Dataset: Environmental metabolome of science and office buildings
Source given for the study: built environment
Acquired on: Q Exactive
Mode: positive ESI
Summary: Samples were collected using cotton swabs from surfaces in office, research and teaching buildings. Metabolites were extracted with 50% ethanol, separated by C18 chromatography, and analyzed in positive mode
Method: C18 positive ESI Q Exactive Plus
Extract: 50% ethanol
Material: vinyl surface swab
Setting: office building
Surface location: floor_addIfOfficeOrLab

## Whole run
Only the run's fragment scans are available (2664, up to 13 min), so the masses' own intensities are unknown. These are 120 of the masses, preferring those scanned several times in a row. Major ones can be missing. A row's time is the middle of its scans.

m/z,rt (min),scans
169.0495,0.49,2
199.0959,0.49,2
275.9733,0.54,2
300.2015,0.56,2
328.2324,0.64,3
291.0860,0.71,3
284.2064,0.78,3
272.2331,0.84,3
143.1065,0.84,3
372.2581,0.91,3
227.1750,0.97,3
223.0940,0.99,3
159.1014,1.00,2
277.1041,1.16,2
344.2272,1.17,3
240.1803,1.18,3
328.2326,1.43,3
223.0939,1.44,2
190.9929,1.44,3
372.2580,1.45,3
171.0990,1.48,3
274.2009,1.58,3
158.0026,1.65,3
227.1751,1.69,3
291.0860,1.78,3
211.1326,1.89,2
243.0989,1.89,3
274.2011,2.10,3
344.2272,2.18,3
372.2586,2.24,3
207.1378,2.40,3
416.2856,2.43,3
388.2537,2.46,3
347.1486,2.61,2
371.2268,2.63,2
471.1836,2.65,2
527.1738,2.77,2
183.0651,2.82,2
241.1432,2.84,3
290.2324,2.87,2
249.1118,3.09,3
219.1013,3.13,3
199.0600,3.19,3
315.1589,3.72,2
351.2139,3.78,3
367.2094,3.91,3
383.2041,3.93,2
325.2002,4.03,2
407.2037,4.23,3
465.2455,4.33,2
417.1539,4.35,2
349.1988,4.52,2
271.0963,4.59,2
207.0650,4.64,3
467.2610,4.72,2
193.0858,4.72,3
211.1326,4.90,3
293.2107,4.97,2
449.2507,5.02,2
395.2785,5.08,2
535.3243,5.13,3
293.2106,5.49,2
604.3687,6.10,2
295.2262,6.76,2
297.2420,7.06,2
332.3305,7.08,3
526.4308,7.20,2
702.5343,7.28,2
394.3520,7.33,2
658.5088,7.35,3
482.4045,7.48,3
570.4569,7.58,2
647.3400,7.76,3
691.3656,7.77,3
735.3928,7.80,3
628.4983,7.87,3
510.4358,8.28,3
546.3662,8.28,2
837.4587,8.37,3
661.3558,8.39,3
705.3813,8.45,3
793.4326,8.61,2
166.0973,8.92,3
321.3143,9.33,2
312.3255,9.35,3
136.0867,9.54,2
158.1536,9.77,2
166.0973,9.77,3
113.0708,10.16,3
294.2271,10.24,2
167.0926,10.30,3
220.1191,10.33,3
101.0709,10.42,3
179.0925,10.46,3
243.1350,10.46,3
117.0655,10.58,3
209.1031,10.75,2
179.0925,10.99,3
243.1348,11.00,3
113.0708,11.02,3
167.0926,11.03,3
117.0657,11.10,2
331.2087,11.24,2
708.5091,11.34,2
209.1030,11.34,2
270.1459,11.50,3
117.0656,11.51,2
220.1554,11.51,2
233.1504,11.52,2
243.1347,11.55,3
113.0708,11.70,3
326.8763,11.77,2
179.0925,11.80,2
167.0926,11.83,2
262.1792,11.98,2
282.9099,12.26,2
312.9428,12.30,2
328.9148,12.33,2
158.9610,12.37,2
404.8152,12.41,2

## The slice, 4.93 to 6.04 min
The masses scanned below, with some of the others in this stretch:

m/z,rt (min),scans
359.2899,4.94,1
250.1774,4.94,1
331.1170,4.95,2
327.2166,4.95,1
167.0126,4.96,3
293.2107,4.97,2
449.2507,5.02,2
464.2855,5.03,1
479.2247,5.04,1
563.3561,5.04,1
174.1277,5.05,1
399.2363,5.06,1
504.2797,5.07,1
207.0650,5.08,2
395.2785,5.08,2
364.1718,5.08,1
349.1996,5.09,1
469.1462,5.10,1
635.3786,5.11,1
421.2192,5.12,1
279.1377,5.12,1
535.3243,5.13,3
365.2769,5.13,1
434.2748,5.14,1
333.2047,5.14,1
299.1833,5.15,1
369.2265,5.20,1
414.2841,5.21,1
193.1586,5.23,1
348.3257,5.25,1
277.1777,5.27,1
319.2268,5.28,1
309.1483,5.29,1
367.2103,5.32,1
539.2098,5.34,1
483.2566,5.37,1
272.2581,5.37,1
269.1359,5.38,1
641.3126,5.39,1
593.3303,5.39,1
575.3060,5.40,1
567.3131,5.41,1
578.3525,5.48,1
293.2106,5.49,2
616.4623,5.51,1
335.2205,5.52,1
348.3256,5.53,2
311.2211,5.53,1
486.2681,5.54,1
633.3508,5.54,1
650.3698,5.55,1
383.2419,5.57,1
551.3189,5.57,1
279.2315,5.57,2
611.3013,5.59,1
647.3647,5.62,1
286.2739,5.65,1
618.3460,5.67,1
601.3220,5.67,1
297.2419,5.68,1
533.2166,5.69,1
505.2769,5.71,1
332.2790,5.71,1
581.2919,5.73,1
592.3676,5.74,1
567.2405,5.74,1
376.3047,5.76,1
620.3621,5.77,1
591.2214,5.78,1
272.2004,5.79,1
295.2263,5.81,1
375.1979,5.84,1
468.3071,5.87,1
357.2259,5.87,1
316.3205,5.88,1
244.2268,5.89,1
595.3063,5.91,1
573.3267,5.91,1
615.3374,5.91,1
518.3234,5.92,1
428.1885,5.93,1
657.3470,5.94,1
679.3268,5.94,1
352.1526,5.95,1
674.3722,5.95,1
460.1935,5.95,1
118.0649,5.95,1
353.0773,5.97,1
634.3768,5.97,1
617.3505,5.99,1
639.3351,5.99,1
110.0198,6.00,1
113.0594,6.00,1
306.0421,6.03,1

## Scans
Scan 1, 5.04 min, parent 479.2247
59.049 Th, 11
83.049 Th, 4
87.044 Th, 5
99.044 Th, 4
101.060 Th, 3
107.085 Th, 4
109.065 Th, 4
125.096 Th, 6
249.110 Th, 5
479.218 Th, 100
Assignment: Low-mass fragments fit 125.096 C8H13O+, 109.065 C7H9O+, 107.085 C8H11+, 101.060 C5H9O2+, 99.044 C5H7O2+, 87.044 C4H7O2+, 83.049 C5H7O+, 59.049 C3H7O+. Formula candidates: C23H36NaO9+ 0.25.

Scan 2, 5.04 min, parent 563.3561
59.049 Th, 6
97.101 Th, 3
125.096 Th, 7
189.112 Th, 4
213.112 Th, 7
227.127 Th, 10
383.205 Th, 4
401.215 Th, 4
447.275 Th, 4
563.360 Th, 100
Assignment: Low-mass fragments fit 125.096 C8H13O+, 97.101 C7H13+, 59.049 C3H7O+. Formula candidates: C32H51O8+ 0.34.

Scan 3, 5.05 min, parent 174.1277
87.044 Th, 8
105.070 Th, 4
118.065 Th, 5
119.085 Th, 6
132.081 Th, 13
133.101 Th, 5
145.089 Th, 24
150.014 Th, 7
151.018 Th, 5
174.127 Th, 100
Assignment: Ion C12H16N+, likely [M+H]+ of C12H15N; structure open.
Peak assignments: 105.070 C8H9+ | 118.065 C8H8N+ | 119.085 C9H11+ | 132.081 C9H10N+ | 133.101 C10H13+ | 145.089 C10H11N+• | 174.127 precursor

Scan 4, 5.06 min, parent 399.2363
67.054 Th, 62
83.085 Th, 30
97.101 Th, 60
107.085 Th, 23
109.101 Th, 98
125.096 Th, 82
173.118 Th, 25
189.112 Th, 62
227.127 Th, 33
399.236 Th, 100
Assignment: Ion C21H35O7+, likely [M+H]+ of C21H34O7; structure open. This scan alone may not settle the call.
Peak assignments: 67.054 C5H7+ | 83.085 C6H11+ | 97.101 C7H13+ | 107.085 C8H11+ | 109.101 C8H13+ | 125.096 C8H13O+ | 173.118 C9H17O3+ | 189.112 C9H17O4+ | 227.127 C12H19O4+ | 399.236 precursor

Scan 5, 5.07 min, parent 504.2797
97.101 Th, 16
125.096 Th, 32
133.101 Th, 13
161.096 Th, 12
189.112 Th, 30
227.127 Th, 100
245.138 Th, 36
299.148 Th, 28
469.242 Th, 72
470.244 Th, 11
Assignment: Ion formula probably C24H42NO10+.
Peak assignments: 97.101 C7H13+ | 125.096 C8H13O+ | 133.101 C10H13+ | 161.096 C11H13O+ | 189.112 C9H17O4+ | 227.127 C12H19O4+ | 245.138 C12H21O5+ | 299.148 C15H23O6+ | 469.242 C24H37O9+

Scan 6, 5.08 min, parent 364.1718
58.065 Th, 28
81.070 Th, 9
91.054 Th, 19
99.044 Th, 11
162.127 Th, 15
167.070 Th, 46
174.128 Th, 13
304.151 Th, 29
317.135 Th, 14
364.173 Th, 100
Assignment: Losses from the precursor: C2H4O2 to 304.151. Low-mass fragments fit 174.128 C12H16N+, 162.127 C11H16N+, 99.044 C5H7O2+, 91.054 C7H7+, 81.070 C6H9+, 58.065 C3H8N+. Possible markers: 91.054 (benzyl or tropylium). Formula candidates: C15H30N3O3S2+ 0.17.

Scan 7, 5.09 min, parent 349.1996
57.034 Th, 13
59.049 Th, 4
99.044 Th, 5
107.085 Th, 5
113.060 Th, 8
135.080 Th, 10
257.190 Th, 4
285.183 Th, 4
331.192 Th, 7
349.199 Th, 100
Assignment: Ion formula probably C20H29O5+.
Peak assignments: 57.034 C3H5O+ | 59.049 C3H7O+ | 99.044 C5H7O2+ | 107.085 C8H11+ | 113.060 C6H9O2+ | 135.080 C9H11O+ | 257.190 C18H25O+ | 349.199 precursor

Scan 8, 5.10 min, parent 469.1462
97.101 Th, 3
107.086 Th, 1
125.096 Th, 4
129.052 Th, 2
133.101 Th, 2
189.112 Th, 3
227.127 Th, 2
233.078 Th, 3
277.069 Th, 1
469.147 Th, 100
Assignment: Ion formula probably C23H26NaO9+.
Peak assignments: 97.101 C7H13+ | 107.086 C8H11+ | 125.096 C8H13O+ | 129.052 C4H10NaO3+ | 133.101 C10H13+ | 189.112 C9H17O4+ | 227.127 C12H19O4+ | 233.078 C11H14NaO4+ | 277.069 C12H14NaO6+ | 469.147 precursor

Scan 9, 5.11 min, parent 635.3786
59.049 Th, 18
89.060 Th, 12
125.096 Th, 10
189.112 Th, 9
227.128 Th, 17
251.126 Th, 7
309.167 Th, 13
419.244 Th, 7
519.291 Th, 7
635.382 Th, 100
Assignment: Low-mass fragments fit 125.096 C8H13O+, 89.060 C4H9O2+, 59.049 C3H7O+. Possible markers: 89.060 (polyethylene glycol unit).

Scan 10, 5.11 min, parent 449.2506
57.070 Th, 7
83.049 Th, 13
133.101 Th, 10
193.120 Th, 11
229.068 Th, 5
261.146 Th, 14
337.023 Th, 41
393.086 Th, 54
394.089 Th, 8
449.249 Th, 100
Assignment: Ion C23H38NaO7+, likely [M+Na]+ of C23H38O7; structure open.

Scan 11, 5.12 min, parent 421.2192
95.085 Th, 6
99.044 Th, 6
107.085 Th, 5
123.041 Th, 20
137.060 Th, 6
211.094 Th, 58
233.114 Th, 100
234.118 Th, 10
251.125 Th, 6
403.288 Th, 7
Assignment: Elutes with scan 4, and together they fit one molecule, C21H34O7, as [M+H]+ there and [M+Na]+ here. From this scan alone: Low-mass fragments fit 137.060 C8H9O2+, 107.085 C8H11+, 99.044 C5H7O2+, 95.085 C7H11+. Formula candidates: C21H34NaO7+ 0.26.

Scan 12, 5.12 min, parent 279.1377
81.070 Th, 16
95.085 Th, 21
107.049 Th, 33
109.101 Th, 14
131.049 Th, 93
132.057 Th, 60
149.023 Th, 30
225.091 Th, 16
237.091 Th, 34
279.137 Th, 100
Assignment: Ion formula probably C19H19O2+.
Peak assignments: 81.070 C6H9+ | 95.085 C7H11+ | 107.049 C7H7O+ | 109.101 C8H13+ | 131.049 C9H7O+ | 132.057 C9H8O+• | 225.091 C15H13O2+ | 237.091 C16H13O2+ | 279.137 precursor

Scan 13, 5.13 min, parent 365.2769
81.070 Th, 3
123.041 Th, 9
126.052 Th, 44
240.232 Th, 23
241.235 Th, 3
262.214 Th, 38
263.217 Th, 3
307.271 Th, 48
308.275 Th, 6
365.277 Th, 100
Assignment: [M+Na]+ of C19H38N2O3; probably Lauramidopropyl betaine, CCCCCCCCCCCC(=O)NCCC[N+](C)(C)CC(=O)[O-] or a near isomer.
Peak assignments: 81.070 C6H9+ | 123.041 C5H8NaO2+ | 126.052 C4H9NNaO2+ | 240.232 C15H30NO+ | 262.214 C15H29NNaO+ | 307.271 C17H36N2NaO+ | 365.277 precursor

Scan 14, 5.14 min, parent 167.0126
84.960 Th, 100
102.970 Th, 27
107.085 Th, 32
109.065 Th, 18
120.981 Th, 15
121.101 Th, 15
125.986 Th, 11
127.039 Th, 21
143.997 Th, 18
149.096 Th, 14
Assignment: Probably not a sample metabolite as such: calcium adduct ion, CaC5H7N2O2+.

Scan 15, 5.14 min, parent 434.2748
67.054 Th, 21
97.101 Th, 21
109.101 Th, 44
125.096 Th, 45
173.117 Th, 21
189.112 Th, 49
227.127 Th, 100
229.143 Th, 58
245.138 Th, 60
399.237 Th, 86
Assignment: Ion C21H40NO8+, likely [M+NH4]+ of C21H36O8; structure open.
Peak assignments: 67.054 C5H7+ | 97.101 C7H13+ | 109.101 C8H13+ | 125.096 C8H13O+ | 173.117 C9H17O3+ | 189.112 C9H17O4+ | 227.127 C12H19O4+ | 229.143 C12H21O4+ | 245.138 C12H21O5+ | 399.237 C21H35O7+

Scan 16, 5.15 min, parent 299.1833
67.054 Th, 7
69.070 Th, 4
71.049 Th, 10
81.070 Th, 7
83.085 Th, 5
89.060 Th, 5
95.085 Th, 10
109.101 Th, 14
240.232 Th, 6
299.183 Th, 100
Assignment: Ion formula probably C14H28NaO5+. This ion alone may not settle the call.
Peak assignments: 67.054 C5H7+ | 69.070 C5H9+ | 71.049 C4H7O+ | 81.070 C6H9+ | 83.085 C6H11+ | 89.060 C4H9O2+ | 95.085 C7H11+ | 109.101 C8H13+ | 299.183 precursor

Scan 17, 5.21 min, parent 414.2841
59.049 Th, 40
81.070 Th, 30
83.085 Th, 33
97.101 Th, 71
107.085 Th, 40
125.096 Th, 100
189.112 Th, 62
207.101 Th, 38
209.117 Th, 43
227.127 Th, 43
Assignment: Ion C22H40NO6+, likely [M+NH4]+ of C22H36O6; structure open.
Peak assignments: 59.049 C3H7O+ | 81.070 C6H9+ | 83.085 C6H11+ | 97.101 C7H13+ | 107.085 C8H11+ | 125.096 C8H13O+ | 189.112 C9H17O4+ | 207.101 C12H15O3+ | 209.117 C12H17O3+ | 227.127 C12H19O4+

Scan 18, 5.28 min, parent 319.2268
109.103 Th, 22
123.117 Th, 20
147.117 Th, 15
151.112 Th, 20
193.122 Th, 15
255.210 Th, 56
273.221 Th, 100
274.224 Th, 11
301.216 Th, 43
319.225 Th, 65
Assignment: Ion formula C20H31O3+; adduct and structure open. Class: Prenol lipids.
Peak assignments: 123.117 C9H15+ | 147.117 C11H15+ | 151.112 C10H15O+ | 193.122 C12H17O2+ | 255.210 C19H27+ | 273.221 C19H29O+ | 301.216 C20H29O2+ | 319.225 precursor

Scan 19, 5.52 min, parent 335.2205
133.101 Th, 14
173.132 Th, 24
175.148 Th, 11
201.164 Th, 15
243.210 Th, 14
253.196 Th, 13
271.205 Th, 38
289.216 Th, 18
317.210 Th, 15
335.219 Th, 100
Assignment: Level 3: C20H30O4 | [M+H]+ | C=CC1(C)CC(O)C2(CCC3C(C)(C(=O)O)CCCC3(C)C2=O)C1 or isomer.
Peak assignments: 133.101 C10H13+ | 173.132 C13H17+ | 201.164 C15H21+ | 243.210 C18H27+ | 253.196 C19H25+ | 271.205 C19H27O+ | 289.216 C19H29O2+ | 317.210 C20H29O3+ | 335.219 precursor

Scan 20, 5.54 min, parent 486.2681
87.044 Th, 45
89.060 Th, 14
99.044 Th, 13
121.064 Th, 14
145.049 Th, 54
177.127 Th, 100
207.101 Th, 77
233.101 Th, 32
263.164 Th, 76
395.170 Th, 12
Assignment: Ion C24H40NO9+, likely [M+NH4]+ of C24H36O9; structure open.
Peak assignments: 87.044 C4H7O2+ | 89.060 C4H9O2+ | 99.044 C5H7O2+ | 121.064 C8H9O+ | 145.049 C6H9O4+ | 177.127 C12H17O+ | 207.101 C12H15O3+ | 233.101 C10H17O6+ | 263.164 C16H23O3+
Ranked candidates for C24H36O9 [M+NH4]+: Cc1cc(CCC(=O)OCCOCCOCCOC(=O)CCC(=O)O)cc(C(C)(C)C)c1O (in silico) (0.17) | not listed (0.83)

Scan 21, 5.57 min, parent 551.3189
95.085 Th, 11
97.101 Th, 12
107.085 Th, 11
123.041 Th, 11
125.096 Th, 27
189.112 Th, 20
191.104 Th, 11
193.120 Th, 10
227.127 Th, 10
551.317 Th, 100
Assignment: Ion formula C28H48NaO9+; adduct and structure open. This ion alone may not settle the call.
Peak assignments: 95.085 C7H11+ | 97.101 C7H13+ | 107.085 C8H11+ | 123.041 C5H8NaO2+ | 125.096 C8H13O+ | 189.112 C9H17O4+ | 191.104 C10H16NaO2+ | 193.120 C10H18NaO2+ | 227.127 C12H19O4+ | 551.317 precursor

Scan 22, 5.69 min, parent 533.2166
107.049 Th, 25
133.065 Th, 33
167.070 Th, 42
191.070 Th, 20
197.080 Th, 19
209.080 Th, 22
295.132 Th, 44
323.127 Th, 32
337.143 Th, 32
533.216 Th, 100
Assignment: Formula only (level 4): ion C31H33O8+; adduct uncertain.
Peak assignments: 107.049 C7H7O+ | 133.065 C9H9O+ | 167.070 C9H11O3+ | 191.070 C11H11O3+ | 197.080 C10H13O4+ | 209.080 C11H13O4+ | 295.132 C19H19O3+ | 323.127 C20H19O4+ | 337.143 C21H21O4+ | 533.216 precursor

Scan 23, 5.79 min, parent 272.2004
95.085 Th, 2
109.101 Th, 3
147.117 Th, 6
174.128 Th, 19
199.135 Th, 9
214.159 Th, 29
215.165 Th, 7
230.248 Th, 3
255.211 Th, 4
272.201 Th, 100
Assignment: Ion formula probably C18H26NO+.
Peak assignments: 95.085 C7H11+ | 109.101 C8H13+ | 147.117 C11H15+ | 174.128 C12H16N+ | 199.135 C14H17N+• | 214.159 C15H20N+ | 272.201 precursor

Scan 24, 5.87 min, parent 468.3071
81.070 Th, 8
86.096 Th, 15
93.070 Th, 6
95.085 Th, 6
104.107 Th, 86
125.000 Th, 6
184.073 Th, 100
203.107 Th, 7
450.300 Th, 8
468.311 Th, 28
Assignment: Level 3: LPC 14:0 | C22H46NO7P | [M+H]+.
Peak assignments: 81.070 C6H9+ | 86.096 C5H12N+ | 93.070 C7H9+ | 95.085 C7H11+ | 104.107 C5H14NO+ | 125.000 C2H6O4P+ | 184.073 C5H15NO4P+ | 203.107 C13H15O2+ | 468.311 precursor

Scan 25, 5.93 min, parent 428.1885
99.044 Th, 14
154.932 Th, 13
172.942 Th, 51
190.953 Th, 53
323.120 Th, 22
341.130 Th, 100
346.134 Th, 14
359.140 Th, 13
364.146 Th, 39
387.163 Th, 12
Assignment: Low-mass fragments fit 99.044 C5H7O2+.

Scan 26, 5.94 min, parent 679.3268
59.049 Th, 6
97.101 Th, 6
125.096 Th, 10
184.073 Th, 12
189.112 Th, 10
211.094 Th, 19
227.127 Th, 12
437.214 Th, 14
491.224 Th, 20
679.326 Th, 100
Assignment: Low-mass fragments fit 125.096 C8H13O+, 97.101 C7H13+, 59.049 C3H7O+.

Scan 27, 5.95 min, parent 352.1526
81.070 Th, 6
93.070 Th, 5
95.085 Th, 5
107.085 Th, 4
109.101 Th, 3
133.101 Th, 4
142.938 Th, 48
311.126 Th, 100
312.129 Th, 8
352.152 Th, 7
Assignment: Low-mass fragments fit 81.070 C6H9+. Formula candidates: C15H31NO2PS2+ 0.14.

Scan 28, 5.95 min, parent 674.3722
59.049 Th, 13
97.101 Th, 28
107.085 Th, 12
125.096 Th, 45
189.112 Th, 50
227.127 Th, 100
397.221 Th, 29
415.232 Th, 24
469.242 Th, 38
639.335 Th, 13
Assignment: Ion formula probably C33H56NO13+. This ion alone may not settle the call.
Peak assignments: 59.049 C3H7O+ | 97.101 C7H13+ | 107.085 C8H11+ | 125.096 C8H13O+ | 189.112 C9H17O4+ | 227.127 C12H19O4+ | 397.221 C21H33O7+ | 415.232 C21H35O8+ | 469.242 C24H37O9+ | 639.335 C33H51O12+

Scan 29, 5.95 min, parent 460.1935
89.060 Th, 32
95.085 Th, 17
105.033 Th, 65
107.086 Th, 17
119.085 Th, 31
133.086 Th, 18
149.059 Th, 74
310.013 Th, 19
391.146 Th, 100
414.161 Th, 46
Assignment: Low-mass fragments fit 133.086 C6H13O3+, 119.085 C9H11+, 107.086 C8H11+, 95.085 C7H11+, 89.060 C4H9O2+. Possible markers: 133.086 (polyethylene glycol unit), 89.060 (polyethylene glycol unit).

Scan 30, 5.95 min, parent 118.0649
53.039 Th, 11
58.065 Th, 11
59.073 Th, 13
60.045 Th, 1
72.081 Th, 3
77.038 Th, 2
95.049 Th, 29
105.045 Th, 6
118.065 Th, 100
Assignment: Ion formula C8H8N+; adduct and structure open.

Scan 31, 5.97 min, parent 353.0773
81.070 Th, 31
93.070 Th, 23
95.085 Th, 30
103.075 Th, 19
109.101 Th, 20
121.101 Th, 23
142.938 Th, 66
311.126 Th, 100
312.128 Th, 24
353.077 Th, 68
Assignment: Ion C18H18KO5+, likely [M+K]+ of C18H18O5; structure open. This scan alone may not settle the call.
Peak assignments: 81.070 C6H9+ | 93.070 C7H9+ | 95.085 C7H11+ | 103.075 C5H11O2+ | 109.101 C8H13+ | 121.101 C9H13+ | 142.938 C2KO5+ | 353.077 precursor

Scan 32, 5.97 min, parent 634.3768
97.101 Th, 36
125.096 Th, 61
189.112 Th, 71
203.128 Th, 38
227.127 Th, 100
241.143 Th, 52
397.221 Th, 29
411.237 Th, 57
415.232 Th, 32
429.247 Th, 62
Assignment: Ion formula probably C31H56NO12+.
Peak assignments: 97.101 C7H13+ | 125.096 C8H13O+ | 189.112 C9H17O4+ | 203.128 C10H19O4+ | 227.127 C12H19O4+ | 241.143 C13H21O4+ | 397.221 C21H33O7+ | 411.237 C22H35O7+ | 415.232 C21H35O8+ | 429.247 C22H37O8+

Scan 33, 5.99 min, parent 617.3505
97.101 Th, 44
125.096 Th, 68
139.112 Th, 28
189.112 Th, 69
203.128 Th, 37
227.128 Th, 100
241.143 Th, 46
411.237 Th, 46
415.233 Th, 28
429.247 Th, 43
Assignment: Ion formula probably C31H53O12+.
Peak assignments: 97.101 C7H13+ | 125.096 C8H13O+ | 139.112 C9H15O+ | 189.112 C9H17O4+ | 203.128 C10H19O4+ | 227.128 C12H19O4+ | 241.143 C13H21O4+ | 411.237 C22H35O7+ | 415.233 C21H35O8+ | 429.247 C22H37O8+

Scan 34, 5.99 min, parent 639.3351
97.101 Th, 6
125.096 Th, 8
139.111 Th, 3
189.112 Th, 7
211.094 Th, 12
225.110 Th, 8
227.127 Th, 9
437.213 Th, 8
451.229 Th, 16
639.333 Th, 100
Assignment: Ion formula probably C31H52NaO12+.
Peak assignments: 97.101 C7H13+ | 125.096 C8H13O+ | 139.111 C9H15O+ | 189.112 C9H17O4+ | 211.094 C9H16NaO4+ | 225.110 C10H18NaO4+ | 227.127 C12H19O4+ | 437.213 C21H34NaO8+ | 451.229 C22H36NaO8+ | 639.333 precursor

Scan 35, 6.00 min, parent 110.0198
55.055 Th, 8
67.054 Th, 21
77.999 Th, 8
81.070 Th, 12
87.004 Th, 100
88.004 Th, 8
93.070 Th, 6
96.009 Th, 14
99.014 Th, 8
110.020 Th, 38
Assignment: Not annotated.

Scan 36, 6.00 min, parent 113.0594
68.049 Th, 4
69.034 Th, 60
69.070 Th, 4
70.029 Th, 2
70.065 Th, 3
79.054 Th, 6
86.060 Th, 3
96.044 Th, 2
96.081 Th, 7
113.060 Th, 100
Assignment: [M+H-H2O]+ of C6H10O3; best candidate, uncertain: (Hydroxyethyl)methacrylate, C=C(C)C(=O)OCCO.
Peak assignments: 69.034 C4H5O+ | 69.070 C5H9+ | 113.060 precursor
Ranked candidates for C6H10O3 [M+H-H2O]+: (Hydroxyethyl)methacrylate, C=C(C)C(=O)OCCO (0.67) | not listed (0.33)

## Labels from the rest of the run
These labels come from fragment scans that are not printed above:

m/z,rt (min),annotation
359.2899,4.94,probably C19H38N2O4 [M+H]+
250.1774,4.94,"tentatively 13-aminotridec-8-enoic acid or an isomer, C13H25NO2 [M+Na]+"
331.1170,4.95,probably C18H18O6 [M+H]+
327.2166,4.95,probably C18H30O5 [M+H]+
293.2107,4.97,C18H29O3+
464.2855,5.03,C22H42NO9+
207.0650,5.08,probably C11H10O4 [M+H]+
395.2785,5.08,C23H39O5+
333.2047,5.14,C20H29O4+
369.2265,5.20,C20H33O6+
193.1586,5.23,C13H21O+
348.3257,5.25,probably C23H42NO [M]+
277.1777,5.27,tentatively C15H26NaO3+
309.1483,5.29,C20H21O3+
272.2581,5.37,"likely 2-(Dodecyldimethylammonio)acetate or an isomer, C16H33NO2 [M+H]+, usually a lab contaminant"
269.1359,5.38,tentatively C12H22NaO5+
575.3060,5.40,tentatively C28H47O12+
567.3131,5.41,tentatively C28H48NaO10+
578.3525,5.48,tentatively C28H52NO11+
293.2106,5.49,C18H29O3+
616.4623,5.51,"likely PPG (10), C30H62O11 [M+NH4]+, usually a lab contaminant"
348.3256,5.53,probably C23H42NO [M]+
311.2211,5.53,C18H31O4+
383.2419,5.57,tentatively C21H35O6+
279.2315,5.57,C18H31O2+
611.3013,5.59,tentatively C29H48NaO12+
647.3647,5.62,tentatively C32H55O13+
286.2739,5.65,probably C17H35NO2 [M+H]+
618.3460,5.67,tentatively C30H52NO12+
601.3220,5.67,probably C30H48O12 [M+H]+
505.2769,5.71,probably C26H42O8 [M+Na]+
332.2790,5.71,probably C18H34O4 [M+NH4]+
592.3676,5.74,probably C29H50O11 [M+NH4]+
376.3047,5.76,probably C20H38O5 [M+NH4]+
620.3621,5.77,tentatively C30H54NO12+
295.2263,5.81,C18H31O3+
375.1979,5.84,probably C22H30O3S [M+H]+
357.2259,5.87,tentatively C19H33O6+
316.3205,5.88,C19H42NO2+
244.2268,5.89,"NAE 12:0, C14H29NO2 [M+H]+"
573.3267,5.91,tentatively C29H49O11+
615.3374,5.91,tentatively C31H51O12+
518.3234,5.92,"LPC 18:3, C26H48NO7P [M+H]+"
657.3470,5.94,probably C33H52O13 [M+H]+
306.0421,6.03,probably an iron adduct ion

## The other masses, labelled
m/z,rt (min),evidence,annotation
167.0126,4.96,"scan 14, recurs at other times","probably a calcium adduct ion (perhaps background, or a peak's tail)"
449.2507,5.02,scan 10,probably C23H38O7 [M+Na]+
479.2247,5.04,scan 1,unassigned
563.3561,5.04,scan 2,unassigned
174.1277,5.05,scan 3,probably C12H15N [M+H]+
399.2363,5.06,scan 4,probably C21H34O7 [M+H]+
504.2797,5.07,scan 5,tentatively C24H42NO10+
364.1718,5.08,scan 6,unassigned
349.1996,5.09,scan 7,tentatively C20H29O5+
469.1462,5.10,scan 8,tentatively C23H26NaO9+
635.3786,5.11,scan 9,unassigned
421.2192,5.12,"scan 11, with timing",probably [M+Na]+ of the molecule that gives 399.2363 (C21H34O7)
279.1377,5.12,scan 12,tentatively C19H19O2+
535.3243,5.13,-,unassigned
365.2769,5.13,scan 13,"likely Lauramidopropyl betaine or an isomer, C19H38N2O3 [M+Na]+, usually a lab contaminant"
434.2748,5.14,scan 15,probably C21H36O8 [M+NH4]+
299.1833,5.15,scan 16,tentatively C14H28NaO5+
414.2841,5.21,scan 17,probably C22H36O6 [M+NH4]+
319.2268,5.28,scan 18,C20H31O3+
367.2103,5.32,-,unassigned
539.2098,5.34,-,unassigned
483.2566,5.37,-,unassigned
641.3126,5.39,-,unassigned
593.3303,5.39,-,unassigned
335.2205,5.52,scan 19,"tentatively C=CC1(C)CC(O)C2(CCC3C(C)(C(=O)O)CCCC3(C)C2=O)C1 or an isomer, C20H30O4 [M+H]+"
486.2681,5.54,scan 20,probably C24H36O9 [M+NH4]+
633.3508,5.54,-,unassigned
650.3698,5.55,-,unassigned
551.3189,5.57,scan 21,probably C28H48NaO9+
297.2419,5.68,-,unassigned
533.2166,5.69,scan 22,C31H33O8+
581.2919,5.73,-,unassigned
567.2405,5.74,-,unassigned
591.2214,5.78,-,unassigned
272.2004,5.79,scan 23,tentatively C18H26NO+
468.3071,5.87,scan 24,"LPC 14:0, C22H46NO7P [M+H]+"
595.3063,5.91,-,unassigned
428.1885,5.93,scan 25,unassigned
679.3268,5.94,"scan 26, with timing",probably [M+Na]+ of the molecule that gives 657.3470 (C33H52O13)
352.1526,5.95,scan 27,unassigned
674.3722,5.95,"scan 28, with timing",probably [M+NH4]+ of the molecule that gives 657.3470 (C33H52O13)
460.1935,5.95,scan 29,unassigned
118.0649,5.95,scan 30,probably C8H8N+
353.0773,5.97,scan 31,probably C18H18O5 [M+K]+
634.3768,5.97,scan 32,tentatively C31H56NO12+
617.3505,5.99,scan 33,tentatively C31H53O12+
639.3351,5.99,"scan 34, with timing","tentatively C31H52NaO12+, though it may just be [M+H-H2O]+ of the molecule that gives 657.3470 (C33H52O13)"
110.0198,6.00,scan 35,unassigned
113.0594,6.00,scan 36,"tentatively (Hydroxyethyl)methacrylate, C6H10O3 [M+H-H2O]+, usually a lab contaminant"

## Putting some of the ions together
- At 5.06 min, 2 masses probably come from one molecule, C21H34O7: 399.2363 [M+H]+ and 421.2192 [M+Na]+.
- At 5.94 min, 3 masses probably come from one molecule, C33H52O13: 657.3470 [M+H]+, 679.3268 [M+Na]+ and 674.3722 [M+NH4]+.